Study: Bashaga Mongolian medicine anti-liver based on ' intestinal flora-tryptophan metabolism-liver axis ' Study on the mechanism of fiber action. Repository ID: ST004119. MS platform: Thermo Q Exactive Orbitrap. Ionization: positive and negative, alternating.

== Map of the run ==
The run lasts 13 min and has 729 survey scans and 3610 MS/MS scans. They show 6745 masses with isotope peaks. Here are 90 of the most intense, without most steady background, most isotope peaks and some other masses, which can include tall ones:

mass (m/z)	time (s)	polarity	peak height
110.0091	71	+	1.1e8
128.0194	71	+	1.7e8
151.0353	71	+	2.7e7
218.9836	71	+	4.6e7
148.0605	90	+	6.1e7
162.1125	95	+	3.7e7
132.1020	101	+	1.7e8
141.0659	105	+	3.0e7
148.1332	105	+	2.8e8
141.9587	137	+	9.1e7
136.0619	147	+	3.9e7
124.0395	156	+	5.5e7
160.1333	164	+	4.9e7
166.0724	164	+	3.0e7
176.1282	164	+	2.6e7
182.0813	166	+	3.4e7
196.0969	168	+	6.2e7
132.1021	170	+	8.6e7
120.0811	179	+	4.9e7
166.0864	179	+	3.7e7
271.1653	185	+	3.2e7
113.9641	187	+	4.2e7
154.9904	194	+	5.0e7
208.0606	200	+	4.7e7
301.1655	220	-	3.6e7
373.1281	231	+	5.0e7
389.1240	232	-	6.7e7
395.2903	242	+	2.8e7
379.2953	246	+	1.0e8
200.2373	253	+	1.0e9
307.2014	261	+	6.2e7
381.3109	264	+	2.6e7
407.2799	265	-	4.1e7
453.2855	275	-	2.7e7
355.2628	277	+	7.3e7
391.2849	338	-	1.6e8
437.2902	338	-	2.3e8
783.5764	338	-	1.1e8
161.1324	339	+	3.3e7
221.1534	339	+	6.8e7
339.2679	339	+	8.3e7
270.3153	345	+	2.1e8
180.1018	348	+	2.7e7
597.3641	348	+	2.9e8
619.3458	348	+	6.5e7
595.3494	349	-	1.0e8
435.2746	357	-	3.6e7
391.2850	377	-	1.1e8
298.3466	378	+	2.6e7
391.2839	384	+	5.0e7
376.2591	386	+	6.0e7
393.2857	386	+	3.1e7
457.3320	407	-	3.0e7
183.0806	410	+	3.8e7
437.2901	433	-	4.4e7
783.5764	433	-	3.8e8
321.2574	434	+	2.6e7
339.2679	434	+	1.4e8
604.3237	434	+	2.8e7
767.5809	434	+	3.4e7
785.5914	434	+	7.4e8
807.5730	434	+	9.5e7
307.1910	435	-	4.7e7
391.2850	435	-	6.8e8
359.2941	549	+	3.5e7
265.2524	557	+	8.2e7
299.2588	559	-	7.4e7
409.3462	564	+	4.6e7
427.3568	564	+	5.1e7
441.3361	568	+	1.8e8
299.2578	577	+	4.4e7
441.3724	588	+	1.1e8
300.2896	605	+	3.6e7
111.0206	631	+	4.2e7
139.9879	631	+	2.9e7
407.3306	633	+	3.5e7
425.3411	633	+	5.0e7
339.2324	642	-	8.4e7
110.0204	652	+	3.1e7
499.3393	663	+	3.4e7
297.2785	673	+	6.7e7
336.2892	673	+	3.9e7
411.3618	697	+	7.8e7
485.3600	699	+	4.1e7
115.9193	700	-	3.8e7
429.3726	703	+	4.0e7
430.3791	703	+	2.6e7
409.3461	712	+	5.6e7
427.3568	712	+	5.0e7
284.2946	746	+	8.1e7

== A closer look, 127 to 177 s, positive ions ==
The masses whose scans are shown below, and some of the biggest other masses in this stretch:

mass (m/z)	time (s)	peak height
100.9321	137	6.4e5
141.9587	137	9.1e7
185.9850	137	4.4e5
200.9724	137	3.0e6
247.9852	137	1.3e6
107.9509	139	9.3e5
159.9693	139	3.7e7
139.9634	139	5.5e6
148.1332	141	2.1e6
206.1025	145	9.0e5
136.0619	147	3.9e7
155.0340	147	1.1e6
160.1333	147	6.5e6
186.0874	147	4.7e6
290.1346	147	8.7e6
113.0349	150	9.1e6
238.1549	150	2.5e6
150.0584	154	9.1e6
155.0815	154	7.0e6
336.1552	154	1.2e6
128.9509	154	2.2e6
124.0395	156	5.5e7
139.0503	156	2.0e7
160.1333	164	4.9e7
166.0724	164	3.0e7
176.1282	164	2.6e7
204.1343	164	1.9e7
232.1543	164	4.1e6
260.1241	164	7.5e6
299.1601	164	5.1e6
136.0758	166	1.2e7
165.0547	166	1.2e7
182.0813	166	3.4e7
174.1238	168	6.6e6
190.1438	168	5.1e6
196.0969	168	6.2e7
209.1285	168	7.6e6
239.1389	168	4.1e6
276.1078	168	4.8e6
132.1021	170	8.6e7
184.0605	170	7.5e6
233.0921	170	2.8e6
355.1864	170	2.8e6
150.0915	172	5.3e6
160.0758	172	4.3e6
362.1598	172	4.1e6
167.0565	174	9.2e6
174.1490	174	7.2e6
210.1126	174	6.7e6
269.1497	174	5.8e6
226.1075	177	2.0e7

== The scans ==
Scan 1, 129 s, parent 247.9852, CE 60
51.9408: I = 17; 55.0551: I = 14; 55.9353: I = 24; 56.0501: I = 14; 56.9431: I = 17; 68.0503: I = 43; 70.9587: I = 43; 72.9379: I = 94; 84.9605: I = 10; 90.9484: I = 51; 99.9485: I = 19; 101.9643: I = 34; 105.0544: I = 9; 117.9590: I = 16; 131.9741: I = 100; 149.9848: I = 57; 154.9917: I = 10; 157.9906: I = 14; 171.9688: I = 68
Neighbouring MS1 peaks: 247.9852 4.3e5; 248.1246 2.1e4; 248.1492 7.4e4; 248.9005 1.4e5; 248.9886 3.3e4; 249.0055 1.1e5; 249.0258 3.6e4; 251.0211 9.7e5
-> Likely inorganic or metal-containing ion.

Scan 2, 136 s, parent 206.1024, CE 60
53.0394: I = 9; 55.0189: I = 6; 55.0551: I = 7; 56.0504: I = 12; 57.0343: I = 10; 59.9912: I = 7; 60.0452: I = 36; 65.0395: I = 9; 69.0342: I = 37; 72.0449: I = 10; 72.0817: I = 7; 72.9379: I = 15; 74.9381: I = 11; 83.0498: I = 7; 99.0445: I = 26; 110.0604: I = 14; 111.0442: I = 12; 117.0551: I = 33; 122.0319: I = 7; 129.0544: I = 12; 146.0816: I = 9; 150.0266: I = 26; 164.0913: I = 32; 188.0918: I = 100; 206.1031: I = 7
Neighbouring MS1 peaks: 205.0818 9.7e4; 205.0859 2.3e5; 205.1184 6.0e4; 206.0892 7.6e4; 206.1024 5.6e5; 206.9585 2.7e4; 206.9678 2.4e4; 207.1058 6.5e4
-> Likely formula C8H15NO5 ([M+H]+, ion C8H16NO5+).
Possible structures for C8H15NO5 [M+H]+ (probability): 15% 1-Deoxy-N-acetylglucosamine, CC(=O)NC1COC(CO)C(O)C1O; 14% CC(=O)NCC1OC(CO)C(O)C1O; 71% something else
Assigned peaks: 53.0394 C4H5+; 55.0189 C3H3O+; 55.0551 C4H7+; 56.0504 C3H6N+; 57.0343 C3H5O+; 60.0452 C2H6NO+; 65.0395 C5H5+; 69.0342 C4H5O+; 72.0449 C3H6NO+; 72.0817 C4H10N+; 83.0498 C5H7O+; 99.0445 C5H7O2+; 110.0604 C6H8NO+; 111.0442 C6H7O2+; 117.0551 C5H9O3+ loss of C3H7NO2; 129.0544 C6H9O3+ loss of C2H7NO2; 146.0816 C6H12NO3+ loss of C2H4O2; 188.0918 C8H14NO4+ loss of H2O; 206.1031 precursor

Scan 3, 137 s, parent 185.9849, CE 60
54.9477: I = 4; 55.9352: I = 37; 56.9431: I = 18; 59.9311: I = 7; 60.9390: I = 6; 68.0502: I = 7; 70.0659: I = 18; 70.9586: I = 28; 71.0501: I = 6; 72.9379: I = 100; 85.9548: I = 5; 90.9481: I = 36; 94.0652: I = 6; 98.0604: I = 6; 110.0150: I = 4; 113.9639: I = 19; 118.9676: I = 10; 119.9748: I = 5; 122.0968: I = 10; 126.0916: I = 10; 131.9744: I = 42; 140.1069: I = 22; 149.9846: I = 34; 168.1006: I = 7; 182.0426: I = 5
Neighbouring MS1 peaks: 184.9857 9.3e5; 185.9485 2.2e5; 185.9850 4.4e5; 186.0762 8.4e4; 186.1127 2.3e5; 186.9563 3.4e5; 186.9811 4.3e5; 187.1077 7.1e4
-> Likely inorganic or metal-containing ion. The spectrum may be mixed.

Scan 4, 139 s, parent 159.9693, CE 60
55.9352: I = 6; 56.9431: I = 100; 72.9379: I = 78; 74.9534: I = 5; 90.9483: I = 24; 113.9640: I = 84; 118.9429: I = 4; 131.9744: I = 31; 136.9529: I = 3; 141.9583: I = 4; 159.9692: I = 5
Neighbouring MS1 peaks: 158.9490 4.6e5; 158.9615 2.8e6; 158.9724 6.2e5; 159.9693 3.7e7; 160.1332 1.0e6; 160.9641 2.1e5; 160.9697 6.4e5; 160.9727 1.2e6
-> Likely inorganic or metal-containing ion.

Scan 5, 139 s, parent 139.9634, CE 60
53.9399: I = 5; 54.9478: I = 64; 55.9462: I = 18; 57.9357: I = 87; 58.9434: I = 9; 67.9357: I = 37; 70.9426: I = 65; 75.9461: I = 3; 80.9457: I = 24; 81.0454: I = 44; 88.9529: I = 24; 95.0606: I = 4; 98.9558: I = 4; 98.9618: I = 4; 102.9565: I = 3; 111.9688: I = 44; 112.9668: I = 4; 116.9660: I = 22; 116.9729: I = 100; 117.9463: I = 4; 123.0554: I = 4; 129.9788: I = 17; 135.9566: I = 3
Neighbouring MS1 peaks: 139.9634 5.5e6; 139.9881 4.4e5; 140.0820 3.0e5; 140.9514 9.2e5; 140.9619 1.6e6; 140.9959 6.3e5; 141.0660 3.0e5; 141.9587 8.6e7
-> Likely inorganic or metal-containing ion.

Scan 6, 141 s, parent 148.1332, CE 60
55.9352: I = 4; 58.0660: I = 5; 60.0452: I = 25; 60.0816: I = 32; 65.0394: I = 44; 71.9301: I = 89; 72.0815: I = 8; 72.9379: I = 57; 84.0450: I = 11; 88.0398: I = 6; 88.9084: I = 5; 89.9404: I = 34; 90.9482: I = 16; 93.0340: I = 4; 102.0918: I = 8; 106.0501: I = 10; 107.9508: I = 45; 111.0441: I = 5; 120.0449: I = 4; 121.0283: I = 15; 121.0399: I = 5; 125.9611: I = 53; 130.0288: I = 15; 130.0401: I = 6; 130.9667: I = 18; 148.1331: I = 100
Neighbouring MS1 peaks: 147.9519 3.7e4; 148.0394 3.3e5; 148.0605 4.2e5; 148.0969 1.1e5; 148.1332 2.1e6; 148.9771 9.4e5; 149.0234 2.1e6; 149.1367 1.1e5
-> The ion is C7H18NO2+. A better scan would help confirm this. Much of the strong signal is not assigned to this ion.

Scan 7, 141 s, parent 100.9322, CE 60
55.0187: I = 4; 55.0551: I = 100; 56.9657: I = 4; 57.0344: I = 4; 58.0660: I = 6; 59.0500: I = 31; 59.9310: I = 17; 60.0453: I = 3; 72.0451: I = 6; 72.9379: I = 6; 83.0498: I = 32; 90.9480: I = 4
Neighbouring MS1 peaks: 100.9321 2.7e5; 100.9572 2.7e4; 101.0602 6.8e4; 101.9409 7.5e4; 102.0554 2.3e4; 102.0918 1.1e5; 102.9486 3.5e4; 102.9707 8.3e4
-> No annotation.

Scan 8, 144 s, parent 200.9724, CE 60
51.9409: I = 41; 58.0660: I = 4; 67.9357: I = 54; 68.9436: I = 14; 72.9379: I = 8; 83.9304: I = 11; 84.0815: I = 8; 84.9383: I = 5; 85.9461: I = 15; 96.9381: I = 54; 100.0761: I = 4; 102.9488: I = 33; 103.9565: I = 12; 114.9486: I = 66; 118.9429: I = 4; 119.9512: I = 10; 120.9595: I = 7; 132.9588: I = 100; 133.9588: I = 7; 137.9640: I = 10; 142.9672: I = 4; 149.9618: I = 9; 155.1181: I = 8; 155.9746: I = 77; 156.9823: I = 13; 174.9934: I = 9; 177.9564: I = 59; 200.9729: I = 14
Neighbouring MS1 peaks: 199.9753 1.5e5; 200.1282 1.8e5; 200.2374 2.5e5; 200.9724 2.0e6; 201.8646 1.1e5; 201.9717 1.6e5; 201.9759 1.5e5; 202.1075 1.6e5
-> Likely inorganic or metal-containing ion.

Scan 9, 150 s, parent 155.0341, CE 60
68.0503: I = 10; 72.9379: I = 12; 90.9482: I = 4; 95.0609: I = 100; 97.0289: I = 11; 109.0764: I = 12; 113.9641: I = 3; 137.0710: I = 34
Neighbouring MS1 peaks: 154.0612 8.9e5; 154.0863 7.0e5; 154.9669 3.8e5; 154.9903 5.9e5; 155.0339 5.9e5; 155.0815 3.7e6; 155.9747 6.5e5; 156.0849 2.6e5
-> By mass alone: 97.0289 C5H5O2+. The spectrum may be mixed.

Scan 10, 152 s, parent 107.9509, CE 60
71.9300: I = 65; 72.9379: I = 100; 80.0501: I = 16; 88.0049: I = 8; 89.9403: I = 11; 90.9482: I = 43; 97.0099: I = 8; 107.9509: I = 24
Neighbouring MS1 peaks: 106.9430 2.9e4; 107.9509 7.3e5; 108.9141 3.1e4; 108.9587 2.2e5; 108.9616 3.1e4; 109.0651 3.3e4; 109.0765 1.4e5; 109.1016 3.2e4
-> Likely inorganic or metal-containing ion.

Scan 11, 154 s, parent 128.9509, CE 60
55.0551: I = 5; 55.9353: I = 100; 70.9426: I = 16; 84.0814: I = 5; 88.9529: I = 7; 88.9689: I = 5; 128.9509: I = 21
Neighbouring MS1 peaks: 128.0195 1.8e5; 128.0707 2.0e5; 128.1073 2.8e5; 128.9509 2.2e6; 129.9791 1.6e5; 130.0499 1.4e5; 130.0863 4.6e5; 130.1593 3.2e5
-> Likely inorganic or metal-containing ion.

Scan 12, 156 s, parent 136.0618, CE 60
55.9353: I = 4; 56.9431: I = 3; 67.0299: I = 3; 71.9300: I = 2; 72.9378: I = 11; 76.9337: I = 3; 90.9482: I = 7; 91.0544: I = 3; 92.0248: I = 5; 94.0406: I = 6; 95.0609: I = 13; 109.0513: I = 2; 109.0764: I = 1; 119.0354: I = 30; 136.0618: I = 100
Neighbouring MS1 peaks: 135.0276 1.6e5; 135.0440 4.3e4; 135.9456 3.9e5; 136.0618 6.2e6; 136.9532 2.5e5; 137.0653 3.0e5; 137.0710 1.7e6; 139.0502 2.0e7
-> The ion is C5H6N5+. A better scan would help confirm this.
Assigned peaks: 67.0299 C3H3N2+ loss of C2H3N3; 92.0248 C4H2N3+ loss of CH4N2; 94.0406 C4H4N3+ loss of CH2N2; 109.0513 C4H5N4+ loss of HCN; 119.0354 C5H3N4+ loss of NH3; 136.0618 precursor

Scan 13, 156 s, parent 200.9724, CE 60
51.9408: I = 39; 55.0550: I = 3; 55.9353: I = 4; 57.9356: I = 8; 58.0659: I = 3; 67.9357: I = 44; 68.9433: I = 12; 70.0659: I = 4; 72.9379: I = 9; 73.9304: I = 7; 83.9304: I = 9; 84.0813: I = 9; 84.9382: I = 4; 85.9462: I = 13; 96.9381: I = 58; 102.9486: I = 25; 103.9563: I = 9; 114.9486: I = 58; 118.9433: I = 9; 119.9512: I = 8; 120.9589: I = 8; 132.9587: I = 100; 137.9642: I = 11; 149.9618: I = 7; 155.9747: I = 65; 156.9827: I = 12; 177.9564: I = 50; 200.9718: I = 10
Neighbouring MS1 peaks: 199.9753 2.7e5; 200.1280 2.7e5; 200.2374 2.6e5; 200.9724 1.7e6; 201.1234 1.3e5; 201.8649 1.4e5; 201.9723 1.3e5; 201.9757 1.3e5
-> Likely inorganic or metal-containing ion.

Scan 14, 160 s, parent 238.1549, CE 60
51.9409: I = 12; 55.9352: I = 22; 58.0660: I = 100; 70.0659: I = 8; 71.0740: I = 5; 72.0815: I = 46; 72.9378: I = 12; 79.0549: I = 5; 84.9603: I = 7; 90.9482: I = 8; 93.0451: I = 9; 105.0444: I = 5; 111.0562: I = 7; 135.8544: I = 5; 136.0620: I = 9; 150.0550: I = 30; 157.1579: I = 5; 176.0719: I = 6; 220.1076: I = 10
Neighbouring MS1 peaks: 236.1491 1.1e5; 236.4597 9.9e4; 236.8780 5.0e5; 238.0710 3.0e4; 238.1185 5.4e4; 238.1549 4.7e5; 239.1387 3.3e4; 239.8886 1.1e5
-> Likely formula C12H19N3O2 ([M+H]+, ion C12H20N3O2+). A better scan would help confirm this.
Assigned peaks: 58.0660 C3H8N+; 70.0659 C4H8N+; 72.0815 C4H10N+; 79.0549 C6H7+; 93.0451 C5H5N2+; 105.0444 C6H5N2+; 111.0562 C5H7N2O+; 150.0550 C8H8NO2+ loss of C4H12N2

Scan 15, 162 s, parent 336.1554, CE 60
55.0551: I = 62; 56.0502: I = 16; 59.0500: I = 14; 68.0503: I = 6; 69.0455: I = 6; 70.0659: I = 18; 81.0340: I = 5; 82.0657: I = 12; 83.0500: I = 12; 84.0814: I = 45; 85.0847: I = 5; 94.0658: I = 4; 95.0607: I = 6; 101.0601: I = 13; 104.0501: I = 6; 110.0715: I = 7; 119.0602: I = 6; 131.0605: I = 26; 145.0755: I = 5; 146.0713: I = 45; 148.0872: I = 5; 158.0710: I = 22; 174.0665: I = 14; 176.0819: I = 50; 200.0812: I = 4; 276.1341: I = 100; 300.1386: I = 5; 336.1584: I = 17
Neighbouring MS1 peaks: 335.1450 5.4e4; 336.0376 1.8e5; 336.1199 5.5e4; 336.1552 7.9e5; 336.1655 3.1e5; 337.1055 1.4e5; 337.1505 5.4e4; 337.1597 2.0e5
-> By mass alone: 174.0665 C9H8N3O+, 131.0605 C8H7N2+, 110.0715 C5H8N3+, 104.0501 C7H6N+, 101.0601 C5H9O2+, 95.0607 C5H7N2+, 84.0814 C5H10N+, 82.0657 C5H8N+, 81.0340 C5H5O+, 70.0659 C4H8N+, 69.0455 C3H5N2+. Possible markers: 84.0814 (lysine or pipecolate immonium), 70.0659 (proline immonium).

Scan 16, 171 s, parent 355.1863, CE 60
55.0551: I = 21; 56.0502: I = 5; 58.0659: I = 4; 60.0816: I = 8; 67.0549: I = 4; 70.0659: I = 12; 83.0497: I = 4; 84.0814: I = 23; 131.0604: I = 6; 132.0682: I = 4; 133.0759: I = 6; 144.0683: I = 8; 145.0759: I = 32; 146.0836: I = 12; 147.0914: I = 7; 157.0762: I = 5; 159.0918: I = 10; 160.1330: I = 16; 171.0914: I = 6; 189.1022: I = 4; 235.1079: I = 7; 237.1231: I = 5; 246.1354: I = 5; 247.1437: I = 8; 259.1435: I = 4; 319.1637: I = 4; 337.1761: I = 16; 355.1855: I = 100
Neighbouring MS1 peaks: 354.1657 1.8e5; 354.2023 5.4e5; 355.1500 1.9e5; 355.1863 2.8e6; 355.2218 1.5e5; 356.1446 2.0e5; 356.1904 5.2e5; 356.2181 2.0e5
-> By mass alone: 159.0918 C10H11N2+, 84.0814 C5H10N+, 83.0497 C5H7O+, 67.0549 C5H7+. Possible markers: 159.0918 (tryptophan immonium), 84.0814 (lysine or pipecolate immonium).

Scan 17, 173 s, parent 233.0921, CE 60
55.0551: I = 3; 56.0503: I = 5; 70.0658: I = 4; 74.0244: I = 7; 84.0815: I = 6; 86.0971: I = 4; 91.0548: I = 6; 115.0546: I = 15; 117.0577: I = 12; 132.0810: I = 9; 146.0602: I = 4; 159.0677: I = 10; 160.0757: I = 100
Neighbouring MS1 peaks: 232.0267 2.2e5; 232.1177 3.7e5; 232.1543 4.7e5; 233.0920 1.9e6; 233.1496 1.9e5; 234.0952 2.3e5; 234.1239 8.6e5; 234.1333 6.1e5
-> Ion formula probably C12H13N2O3+.
Possible structures for C12H12N2O3 [M+H]+ (probability): 10% 2-[2-(5-hydroxy-1H-indol-3-yl)ethylimino]acetic acid, O=C(O)C=NCCc1c[nH]c2ccc(O)cc12; 90% something else
Assigned peaks: 56.0503 C3H6N+; 70.0658 C4H8N+; 74.0244 C2H4NO2+; 91.0548 C7H7+; 115.0546 C9H7+; 117.0577 C8H7N+•; 132.0810 C9H10N+; 146.0602 C9H8NO+ loss of C3H5NO2; 159.0677 C10H9NO+•; 160.0757 C10H10NO+ loss of C2H3NO2

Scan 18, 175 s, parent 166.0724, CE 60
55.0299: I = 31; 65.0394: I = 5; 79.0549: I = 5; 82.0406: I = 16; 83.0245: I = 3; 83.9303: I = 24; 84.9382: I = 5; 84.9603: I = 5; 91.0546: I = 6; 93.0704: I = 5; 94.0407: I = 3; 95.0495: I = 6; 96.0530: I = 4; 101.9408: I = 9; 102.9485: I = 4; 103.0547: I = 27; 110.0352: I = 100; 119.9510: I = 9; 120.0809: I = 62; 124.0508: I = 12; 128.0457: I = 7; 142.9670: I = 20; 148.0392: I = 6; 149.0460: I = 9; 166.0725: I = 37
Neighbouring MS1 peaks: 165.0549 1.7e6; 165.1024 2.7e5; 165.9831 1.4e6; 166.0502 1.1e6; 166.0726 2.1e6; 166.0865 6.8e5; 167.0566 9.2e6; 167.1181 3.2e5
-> Likely formula C6H7N5O ([M+H]+, ion C6H8N5O+). The spectrum may be mixed.
Assigned peaks: 55.0299 C2H3N2+; 82.0406 C3H4N3+ loss of C3H4N2O; 110.0352 C4H4N3O+ loss of C2H4N2; 124.0508 C5H6N3O+ loss of CH2N2; 149.0460 C6H5N4O+ loss of NH3; 166.0725 precursor

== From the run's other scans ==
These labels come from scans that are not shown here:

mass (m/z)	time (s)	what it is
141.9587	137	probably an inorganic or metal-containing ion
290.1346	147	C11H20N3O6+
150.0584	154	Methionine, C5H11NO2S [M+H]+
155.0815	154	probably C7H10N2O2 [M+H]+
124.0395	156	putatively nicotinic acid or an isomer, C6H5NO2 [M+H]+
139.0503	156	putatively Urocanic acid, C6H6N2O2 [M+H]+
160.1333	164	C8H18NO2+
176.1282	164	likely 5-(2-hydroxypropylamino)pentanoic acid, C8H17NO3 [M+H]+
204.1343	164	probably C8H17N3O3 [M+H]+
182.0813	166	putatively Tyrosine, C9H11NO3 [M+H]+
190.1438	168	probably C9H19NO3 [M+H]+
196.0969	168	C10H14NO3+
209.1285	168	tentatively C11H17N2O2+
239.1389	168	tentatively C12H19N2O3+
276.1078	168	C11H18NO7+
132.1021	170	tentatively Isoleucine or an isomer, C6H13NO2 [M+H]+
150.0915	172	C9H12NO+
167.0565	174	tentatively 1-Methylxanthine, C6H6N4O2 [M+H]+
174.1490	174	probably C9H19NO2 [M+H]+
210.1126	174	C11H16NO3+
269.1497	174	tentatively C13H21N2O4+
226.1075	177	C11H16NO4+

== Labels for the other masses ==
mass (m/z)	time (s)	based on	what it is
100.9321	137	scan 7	not assigned
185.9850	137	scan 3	probably an inorganic or metal-containing ion
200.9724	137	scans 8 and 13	probably an inorganic or metal-containing ion
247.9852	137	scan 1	probably an inorganic or metal-containing ion
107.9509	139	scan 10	probably an inorganic or metal-containing ion
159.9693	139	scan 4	probably an inorganic or metal-containing ion
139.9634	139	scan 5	probably an inorganic or metal-containing ion
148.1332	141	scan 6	probably C7H18NO2+ (the spectrum may be mixed)
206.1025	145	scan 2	probably C8H15NO5 [M+H]+
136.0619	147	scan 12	probably C5H6N5+
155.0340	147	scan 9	not assigned
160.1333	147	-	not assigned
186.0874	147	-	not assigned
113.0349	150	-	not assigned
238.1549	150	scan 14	probably C12H19N3O2 [M+H]+
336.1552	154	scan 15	not assigned
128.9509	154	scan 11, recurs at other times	probably an inorganic or metal-containing ion (perhaps background, or a peak's tail)
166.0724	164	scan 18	probably C6H7N5O [M+H]+ (the spectrum may be mixed)
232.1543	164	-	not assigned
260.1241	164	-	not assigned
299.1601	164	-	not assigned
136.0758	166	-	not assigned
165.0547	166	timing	probably [M+H-NH3]+ of the molecule that gives 182.0813 (putatively Tyrosine)
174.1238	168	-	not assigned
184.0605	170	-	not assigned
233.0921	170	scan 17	tentatively C12H13N2O3+
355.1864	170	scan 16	not assigned
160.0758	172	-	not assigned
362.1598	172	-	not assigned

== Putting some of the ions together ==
- At 166 s, 2 masses probably come from one molecule, putatively Tyrosine (C9H11NO3): 182.0813 [M+H]+ and 165.0547 [M+H-NH3]+.